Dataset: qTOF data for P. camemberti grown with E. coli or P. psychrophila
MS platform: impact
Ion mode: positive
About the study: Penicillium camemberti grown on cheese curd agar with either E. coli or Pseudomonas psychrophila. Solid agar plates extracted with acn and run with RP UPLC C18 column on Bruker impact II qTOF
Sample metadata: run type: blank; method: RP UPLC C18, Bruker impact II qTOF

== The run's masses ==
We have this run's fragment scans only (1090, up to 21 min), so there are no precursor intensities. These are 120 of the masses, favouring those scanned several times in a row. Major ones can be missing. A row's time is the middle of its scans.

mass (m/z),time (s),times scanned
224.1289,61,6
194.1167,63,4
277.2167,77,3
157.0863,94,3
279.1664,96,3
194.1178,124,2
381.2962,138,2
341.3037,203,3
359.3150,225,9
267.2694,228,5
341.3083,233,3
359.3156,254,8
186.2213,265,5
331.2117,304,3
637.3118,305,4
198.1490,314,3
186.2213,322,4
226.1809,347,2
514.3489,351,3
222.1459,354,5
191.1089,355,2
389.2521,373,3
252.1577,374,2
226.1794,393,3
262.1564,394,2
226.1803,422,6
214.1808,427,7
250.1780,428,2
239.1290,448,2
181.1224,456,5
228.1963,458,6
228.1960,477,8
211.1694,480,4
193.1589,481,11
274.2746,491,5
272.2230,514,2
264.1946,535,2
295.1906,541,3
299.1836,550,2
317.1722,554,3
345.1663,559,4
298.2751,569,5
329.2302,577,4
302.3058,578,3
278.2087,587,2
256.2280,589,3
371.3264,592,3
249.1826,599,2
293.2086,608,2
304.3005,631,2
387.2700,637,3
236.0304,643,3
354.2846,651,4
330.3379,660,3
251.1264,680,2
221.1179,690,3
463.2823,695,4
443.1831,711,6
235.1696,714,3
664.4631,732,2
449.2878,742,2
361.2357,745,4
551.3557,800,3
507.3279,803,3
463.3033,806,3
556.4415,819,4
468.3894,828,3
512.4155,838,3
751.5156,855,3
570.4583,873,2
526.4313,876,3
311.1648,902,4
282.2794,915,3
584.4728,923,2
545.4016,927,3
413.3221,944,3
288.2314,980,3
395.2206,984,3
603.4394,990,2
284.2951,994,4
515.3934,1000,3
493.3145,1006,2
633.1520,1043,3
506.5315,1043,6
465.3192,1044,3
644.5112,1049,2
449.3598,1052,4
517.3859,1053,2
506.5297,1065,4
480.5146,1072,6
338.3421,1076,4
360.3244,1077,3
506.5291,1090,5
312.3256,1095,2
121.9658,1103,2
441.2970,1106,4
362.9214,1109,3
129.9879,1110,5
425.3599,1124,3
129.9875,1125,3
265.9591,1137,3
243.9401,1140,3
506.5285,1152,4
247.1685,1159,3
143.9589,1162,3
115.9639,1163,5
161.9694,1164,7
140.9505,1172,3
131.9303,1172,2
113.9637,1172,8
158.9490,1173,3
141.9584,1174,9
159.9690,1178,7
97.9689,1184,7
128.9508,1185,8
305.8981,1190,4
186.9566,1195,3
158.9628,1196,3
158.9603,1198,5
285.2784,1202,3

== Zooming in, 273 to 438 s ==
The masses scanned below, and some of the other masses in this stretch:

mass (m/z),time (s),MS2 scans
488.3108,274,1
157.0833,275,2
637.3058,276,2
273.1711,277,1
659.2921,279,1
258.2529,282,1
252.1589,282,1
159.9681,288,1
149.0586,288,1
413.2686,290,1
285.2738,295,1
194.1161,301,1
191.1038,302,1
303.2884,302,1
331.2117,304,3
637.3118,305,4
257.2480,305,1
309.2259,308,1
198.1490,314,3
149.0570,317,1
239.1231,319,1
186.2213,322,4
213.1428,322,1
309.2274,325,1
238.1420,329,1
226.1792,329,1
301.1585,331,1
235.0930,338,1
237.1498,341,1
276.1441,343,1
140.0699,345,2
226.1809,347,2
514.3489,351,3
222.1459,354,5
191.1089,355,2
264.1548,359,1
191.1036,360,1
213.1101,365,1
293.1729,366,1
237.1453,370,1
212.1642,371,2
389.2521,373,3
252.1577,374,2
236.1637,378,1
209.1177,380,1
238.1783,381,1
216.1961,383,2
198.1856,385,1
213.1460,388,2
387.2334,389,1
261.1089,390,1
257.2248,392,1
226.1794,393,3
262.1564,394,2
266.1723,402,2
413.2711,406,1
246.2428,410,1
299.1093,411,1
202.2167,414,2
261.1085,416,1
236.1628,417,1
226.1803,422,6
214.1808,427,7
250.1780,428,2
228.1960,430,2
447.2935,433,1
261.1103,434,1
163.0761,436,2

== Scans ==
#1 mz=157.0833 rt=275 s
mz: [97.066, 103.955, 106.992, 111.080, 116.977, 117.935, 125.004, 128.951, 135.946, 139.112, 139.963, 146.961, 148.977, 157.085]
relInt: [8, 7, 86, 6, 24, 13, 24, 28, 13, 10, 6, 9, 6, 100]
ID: Best ion formula, uncertain: C6H14NaO3+. The call may need more than this one scan. Much of the strong signal is not assigned to this ion.

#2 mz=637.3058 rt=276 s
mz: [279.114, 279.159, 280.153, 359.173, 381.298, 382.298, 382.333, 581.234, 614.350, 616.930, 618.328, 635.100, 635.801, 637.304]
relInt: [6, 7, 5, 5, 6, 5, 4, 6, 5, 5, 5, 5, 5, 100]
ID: Best ion formula, uncertain: C33H51O8P2+. A better scan would help confirm this.

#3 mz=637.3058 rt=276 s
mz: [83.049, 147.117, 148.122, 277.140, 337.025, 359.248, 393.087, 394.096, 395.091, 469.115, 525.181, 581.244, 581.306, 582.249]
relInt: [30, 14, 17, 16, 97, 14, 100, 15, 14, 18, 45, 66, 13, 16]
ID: Losses from the precursor: C4H8 to 581.244. Assigned ions: 393.087 C10H18N4NaO11+, 83.049 C5H7O+. Best ion formula, uncertain: C23H46N6NaO13+.

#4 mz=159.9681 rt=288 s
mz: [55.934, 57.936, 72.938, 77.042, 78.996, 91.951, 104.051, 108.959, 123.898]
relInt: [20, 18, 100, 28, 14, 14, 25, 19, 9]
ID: Likely inorganic or metal-containing ion. Estimated probability 0.65.

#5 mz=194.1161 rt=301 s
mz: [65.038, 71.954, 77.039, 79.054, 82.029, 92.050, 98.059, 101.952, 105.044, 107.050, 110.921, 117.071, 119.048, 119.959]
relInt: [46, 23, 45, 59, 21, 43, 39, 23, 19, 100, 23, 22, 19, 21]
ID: Peaks explained: 107.050 C7H7O+, 79.054 C6H7+, 65.038 C5H5+. Best ion formula, uncertain: C11H16NO2+. Estimated probability 0.76.

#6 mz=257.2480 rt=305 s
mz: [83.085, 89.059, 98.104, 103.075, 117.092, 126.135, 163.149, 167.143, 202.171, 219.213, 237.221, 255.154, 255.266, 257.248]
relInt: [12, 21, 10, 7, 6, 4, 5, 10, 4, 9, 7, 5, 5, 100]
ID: Fragments: 117.092 C6H13O2+, 103.075 C5H11O2+, 83.085 C6H11+. Best ion formula, uncertain: C16H33O2+.

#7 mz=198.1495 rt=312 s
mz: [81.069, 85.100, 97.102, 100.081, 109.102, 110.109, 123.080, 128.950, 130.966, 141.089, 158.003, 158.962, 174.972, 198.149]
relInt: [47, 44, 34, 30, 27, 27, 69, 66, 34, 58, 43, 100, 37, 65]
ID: Best ion formula, uncertain: C11H20NO2+. Much of the strong signal is not assigned to this ion.

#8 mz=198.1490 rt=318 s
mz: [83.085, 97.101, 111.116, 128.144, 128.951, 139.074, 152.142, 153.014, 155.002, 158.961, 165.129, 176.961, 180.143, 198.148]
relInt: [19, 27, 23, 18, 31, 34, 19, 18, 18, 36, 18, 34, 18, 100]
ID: Best ion formula, uncertain: C11H20NO2+.

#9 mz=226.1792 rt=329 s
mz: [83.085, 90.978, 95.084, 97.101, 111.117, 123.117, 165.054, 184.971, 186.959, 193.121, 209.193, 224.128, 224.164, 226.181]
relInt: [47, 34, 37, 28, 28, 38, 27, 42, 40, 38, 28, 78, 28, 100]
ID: Assigned product ions: 123.117 C9H15+, 111.117 C8H15+, 97.101 C7H13+, 83.085 C6H11+. Best ion formula, uncertain: C13H24NO2+.

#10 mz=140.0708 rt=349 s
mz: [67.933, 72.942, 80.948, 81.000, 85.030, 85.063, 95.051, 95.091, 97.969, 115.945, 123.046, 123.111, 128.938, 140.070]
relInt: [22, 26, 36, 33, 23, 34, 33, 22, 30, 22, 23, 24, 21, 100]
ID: Losses from the precursor: NH3 to 123.046. Best ion formula, uncertain: C7H10NO2+. Much of the strong signal is not assigned to this ion.

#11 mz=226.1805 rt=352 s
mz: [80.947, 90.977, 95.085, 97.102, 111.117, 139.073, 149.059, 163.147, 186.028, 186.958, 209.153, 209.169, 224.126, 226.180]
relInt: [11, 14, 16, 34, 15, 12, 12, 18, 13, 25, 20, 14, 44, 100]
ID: Losses from the precursor: NH3 to 209.153. Best ion formula, uncertain: C13H24NO2+.

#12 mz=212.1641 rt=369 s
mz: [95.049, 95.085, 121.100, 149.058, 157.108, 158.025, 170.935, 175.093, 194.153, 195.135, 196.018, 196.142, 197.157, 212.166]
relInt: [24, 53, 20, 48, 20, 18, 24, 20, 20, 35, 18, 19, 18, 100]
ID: Losses from the precursor: H2O to 194.153, C3H9NO2 to 121.100. Peaks explained: 95.085 C7H11+, 95.049 C6H7O+. Ion formula C12H22NO2+; adduct and structure open.

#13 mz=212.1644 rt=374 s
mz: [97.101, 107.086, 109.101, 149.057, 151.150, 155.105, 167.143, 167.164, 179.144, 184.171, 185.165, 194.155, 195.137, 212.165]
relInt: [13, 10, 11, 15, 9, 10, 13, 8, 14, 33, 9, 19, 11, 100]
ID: Losses from the precursor: NH3 to 195.137, H2O to 194.155, CH3NO to 167.143. Best ion formula, uncertain: C12H22NO2+.

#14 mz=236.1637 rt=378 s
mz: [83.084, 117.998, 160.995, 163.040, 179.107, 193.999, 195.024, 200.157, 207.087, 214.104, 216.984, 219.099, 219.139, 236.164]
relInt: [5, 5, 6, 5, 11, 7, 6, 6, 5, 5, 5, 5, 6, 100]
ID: Best ion formula, uncertain: C14H22NO2+.

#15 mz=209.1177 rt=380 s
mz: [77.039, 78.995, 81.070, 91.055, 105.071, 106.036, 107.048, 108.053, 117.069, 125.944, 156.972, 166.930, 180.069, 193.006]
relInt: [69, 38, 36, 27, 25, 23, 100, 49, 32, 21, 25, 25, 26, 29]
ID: Fragments: 117.069 C9H9+, 81.070 C6H9+, 77.039 C6H5+. Best ion formula, uncertain: C12H17O3+. Much of the strong signal is not assigned to this ion.

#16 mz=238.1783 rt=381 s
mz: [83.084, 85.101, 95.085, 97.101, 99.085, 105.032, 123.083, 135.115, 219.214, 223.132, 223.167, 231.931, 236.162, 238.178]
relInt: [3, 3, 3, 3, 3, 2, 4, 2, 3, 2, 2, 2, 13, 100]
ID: Ion formula C12H25NNaO2+; adduct and structure open. Another ion of the same compound would help confirm this.

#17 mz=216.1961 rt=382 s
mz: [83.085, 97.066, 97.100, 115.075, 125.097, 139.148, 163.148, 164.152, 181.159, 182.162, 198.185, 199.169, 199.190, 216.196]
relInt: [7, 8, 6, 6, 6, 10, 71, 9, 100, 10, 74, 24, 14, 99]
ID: Losses from the precursor: NH3 to 199.169, H2O to 198.185, H2O + NH3 to 181.159. Fragments: 198.185 C12H24NO+, 181.159 C12H21O+, 163.148 C12H19+. Likely formula C12H25NO2 ([M+H]+, ion C12H26NO2+). Estimated probability 0.84.
Chance of each structure for C12H25NO2 [M+H]+:
  12-hydroxydodecanamide, NC(=O)CCCCCCCCCCCO (16%)
  12-Aminododecanoic acid, NCCCCCCCCCCCC(=O)O (4%)
  something else (80%)

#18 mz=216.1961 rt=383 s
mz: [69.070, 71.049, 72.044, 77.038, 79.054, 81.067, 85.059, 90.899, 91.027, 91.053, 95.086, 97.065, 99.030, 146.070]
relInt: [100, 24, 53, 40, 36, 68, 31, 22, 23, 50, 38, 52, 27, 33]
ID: Fragment formulas: 72.044 C3H6NO+, 69.070 C5H9+. Best ion formula, uncertain: C12H26NO2+.

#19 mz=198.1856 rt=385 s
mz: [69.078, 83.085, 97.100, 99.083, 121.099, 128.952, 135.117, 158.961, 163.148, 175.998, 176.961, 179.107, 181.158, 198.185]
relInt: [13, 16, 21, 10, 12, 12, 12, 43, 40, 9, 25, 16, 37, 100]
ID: Losses from the precursor: H2O + NH3 to 163.148. Assigned product ions: 181.158 C12H21O+, 163.148 C12H19+, 135.117 C10H15+, 83.085 C6H11+. Best ion formula, uncertain: C12H24NO+.

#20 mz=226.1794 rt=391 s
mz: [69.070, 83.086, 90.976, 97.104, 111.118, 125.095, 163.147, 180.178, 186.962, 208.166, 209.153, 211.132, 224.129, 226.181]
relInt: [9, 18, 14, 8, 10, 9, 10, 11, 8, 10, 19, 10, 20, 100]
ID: Losses from the precursor: NH3 to 209.153. Fragments: 209.153 C13H21O2+, 83.086 C6H11+, 69.070 C5H9+. Best ion formula, uncertain: C13H24NO2+.

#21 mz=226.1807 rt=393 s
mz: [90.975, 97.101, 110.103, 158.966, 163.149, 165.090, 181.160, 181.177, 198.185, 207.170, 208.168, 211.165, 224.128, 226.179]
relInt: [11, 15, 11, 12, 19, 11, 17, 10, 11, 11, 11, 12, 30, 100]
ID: Losses from the precursor: CH3NO to 181.160. Best ion formula, uncertain: C13H24NO2+. A better scan would help confirm this.

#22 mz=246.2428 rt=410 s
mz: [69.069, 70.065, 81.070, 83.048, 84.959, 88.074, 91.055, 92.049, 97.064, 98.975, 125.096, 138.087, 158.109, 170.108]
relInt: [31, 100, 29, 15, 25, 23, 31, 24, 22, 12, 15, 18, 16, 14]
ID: Best ion formula, uncertain: C14H32NO2+.

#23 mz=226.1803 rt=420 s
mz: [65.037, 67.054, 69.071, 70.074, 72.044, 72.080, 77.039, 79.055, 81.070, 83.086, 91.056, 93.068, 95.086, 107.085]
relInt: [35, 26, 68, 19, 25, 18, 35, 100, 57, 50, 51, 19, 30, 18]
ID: Best ion formula, uncertain: C13H24NO2+. Estimated probability 0.57.

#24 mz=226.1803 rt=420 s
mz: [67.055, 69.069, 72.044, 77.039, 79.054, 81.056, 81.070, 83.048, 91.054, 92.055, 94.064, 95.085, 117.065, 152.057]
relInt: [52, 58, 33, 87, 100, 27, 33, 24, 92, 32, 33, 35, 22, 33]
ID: Best ion formula, uncertain: C13H24NO2+. Estimated probability 0.57.

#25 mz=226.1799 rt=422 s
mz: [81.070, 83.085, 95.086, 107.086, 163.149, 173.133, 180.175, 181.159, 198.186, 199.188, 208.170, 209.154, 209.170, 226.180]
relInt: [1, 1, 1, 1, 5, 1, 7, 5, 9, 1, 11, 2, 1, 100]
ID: Fragment formulas: 209.154 C13H21O2+, 208.170 C13H22NO+, 198.186 C12H24NO+, 181.159 C12H21O+, 180.175 C12H22N+, 163.149 C12H19+. Ion formula C13H24NO2+; adduct and structure open. Estimated probability 1.00.

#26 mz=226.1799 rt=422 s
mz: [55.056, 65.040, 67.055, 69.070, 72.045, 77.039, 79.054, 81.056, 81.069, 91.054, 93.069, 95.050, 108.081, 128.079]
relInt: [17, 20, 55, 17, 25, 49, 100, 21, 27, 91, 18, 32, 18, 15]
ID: Best ion formula, uncertain: C13H24NO2+. Estimated probability 0.55.

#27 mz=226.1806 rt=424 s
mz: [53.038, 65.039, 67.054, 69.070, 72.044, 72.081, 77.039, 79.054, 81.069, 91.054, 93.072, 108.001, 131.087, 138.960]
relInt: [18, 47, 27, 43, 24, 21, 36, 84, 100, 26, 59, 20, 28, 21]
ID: Best ion formula, uncertain: C13H24NO2+. A better scan would help confirm this. Estimated probability 0.78.

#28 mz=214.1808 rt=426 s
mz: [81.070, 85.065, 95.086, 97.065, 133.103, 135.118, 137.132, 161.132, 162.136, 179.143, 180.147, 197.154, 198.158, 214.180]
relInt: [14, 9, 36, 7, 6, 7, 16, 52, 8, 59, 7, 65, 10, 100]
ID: Ion formula C12H24NO2+; adduct and structure open. Estimated probability 0.99.

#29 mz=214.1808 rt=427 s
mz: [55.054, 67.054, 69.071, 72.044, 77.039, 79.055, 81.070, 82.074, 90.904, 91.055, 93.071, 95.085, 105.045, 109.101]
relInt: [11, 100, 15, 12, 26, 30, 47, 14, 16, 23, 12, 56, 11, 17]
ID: Ion formula C12H24NO2+; adduct and structure open. Estimated probability 0.97.

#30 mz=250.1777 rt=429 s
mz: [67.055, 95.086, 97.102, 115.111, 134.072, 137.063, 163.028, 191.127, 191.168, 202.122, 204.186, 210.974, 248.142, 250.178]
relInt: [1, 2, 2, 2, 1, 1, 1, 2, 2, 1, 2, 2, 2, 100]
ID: Ion formula C13H25NNaO2+; adduct and structure open. Another ion of the same compound would help confirm this.

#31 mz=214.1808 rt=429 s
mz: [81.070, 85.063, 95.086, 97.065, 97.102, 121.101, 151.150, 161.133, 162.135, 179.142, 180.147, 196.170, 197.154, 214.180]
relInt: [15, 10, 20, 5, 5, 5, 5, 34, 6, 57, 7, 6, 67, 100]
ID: Ion formula C12H24NO2+; adduct and structure open. Estimated probability 0.96.

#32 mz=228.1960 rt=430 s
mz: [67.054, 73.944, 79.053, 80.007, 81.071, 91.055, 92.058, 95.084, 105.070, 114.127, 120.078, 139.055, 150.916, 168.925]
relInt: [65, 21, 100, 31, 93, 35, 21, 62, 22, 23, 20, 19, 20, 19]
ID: Fragment formulas: 105.070 C8H9+, 91.055 C7H7+, 81.071 C6H9+, 67.054 C5H7+. Best ion formula, uncertain: C13H26NO2+. Much of the strong signal is not assigned to this ion.

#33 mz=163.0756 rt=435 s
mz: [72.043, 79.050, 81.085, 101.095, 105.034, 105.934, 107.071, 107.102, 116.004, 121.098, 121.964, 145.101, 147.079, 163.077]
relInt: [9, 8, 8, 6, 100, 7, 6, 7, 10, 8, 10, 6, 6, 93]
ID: Best ion formula, uncertain: C10H11O2+. A better scan would help confirm this. Estimated probability 0.70.
Chance of each structure for C10H10O2 [M+H]+:
  Allyl benzoate, C=CCOC(=O)c1ccccc1 (24%)
  something else (76%)

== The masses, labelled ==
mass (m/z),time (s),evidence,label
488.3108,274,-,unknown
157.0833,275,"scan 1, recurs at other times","tentatively C6H14NaO3+ (the spectrum may be mixed) (perhaps background, or a peak's tail)"
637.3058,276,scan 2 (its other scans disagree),tentatively C33H51O8P2+
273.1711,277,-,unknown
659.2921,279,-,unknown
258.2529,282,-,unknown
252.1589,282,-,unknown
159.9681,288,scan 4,probably an inorganic or metal-containing ion
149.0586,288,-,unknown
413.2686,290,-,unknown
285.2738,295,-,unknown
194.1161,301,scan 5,tentatively C11H16NO2+
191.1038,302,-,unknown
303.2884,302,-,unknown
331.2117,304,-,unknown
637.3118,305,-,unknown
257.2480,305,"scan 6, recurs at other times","tentatively C16H33O2+ (perhaps background, or a peak's tail)"
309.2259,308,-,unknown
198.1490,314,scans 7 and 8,tentatively C11H20NO2+ (the spectrum may be mixed)
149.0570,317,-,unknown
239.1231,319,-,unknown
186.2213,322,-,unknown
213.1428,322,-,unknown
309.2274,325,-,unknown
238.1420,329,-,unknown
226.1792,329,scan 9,tentatively C13H24NO2+
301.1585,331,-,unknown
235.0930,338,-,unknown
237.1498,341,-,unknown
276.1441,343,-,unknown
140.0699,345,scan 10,tentatively C7H10NO2+ (the spectrum may be mixed)
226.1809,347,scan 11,tentatively C13H24NO2+
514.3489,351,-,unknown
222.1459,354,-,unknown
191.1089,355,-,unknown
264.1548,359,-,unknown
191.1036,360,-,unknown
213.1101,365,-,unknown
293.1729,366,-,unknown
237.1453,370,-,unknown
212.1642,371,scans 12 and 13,probably C12H22NO2+
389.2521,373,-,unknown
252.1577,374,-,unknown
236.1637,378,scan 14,tentatively C14H22NO2+
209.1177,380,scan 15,tentatively C12H17O3+ (the spectrum may be mixed)
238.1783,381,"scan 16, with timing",probably [M+Na]+ of the molecule that gives 216.1961 (C12H25NO2)
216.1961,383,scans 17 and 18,probably C12H25NO2 [M+H]+
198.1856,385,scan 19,tentatively C12H24NO+
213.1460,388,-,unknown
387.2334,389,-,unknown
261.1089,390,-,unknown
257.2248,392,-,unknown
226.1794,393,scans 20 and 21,tentatively C13H24NO2+
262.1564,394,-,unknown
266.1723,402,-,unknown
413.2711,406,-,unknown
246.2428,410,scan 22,tentatively C14H32NO2+
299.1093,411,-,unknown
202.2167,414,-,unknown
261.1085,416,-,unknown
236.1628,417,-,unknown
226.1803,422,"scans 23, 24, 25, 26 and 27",tentatively C13H24NO2+
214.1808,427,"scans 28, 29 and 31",C12H24NO2+
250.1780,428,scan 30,probably C13H25NNaO2+
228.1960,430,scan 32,tentatively C13H26NO2+ (the spectrum may be mixed)
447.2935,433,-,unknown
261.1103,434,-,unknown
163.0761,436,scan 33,tentatively C10H11O2+

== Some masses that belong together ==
- At 383 s, 2 masses probably come from one molecule, C12H25NO2: 216.1961 [M+H]+ and 238.1783 [M+Na]+.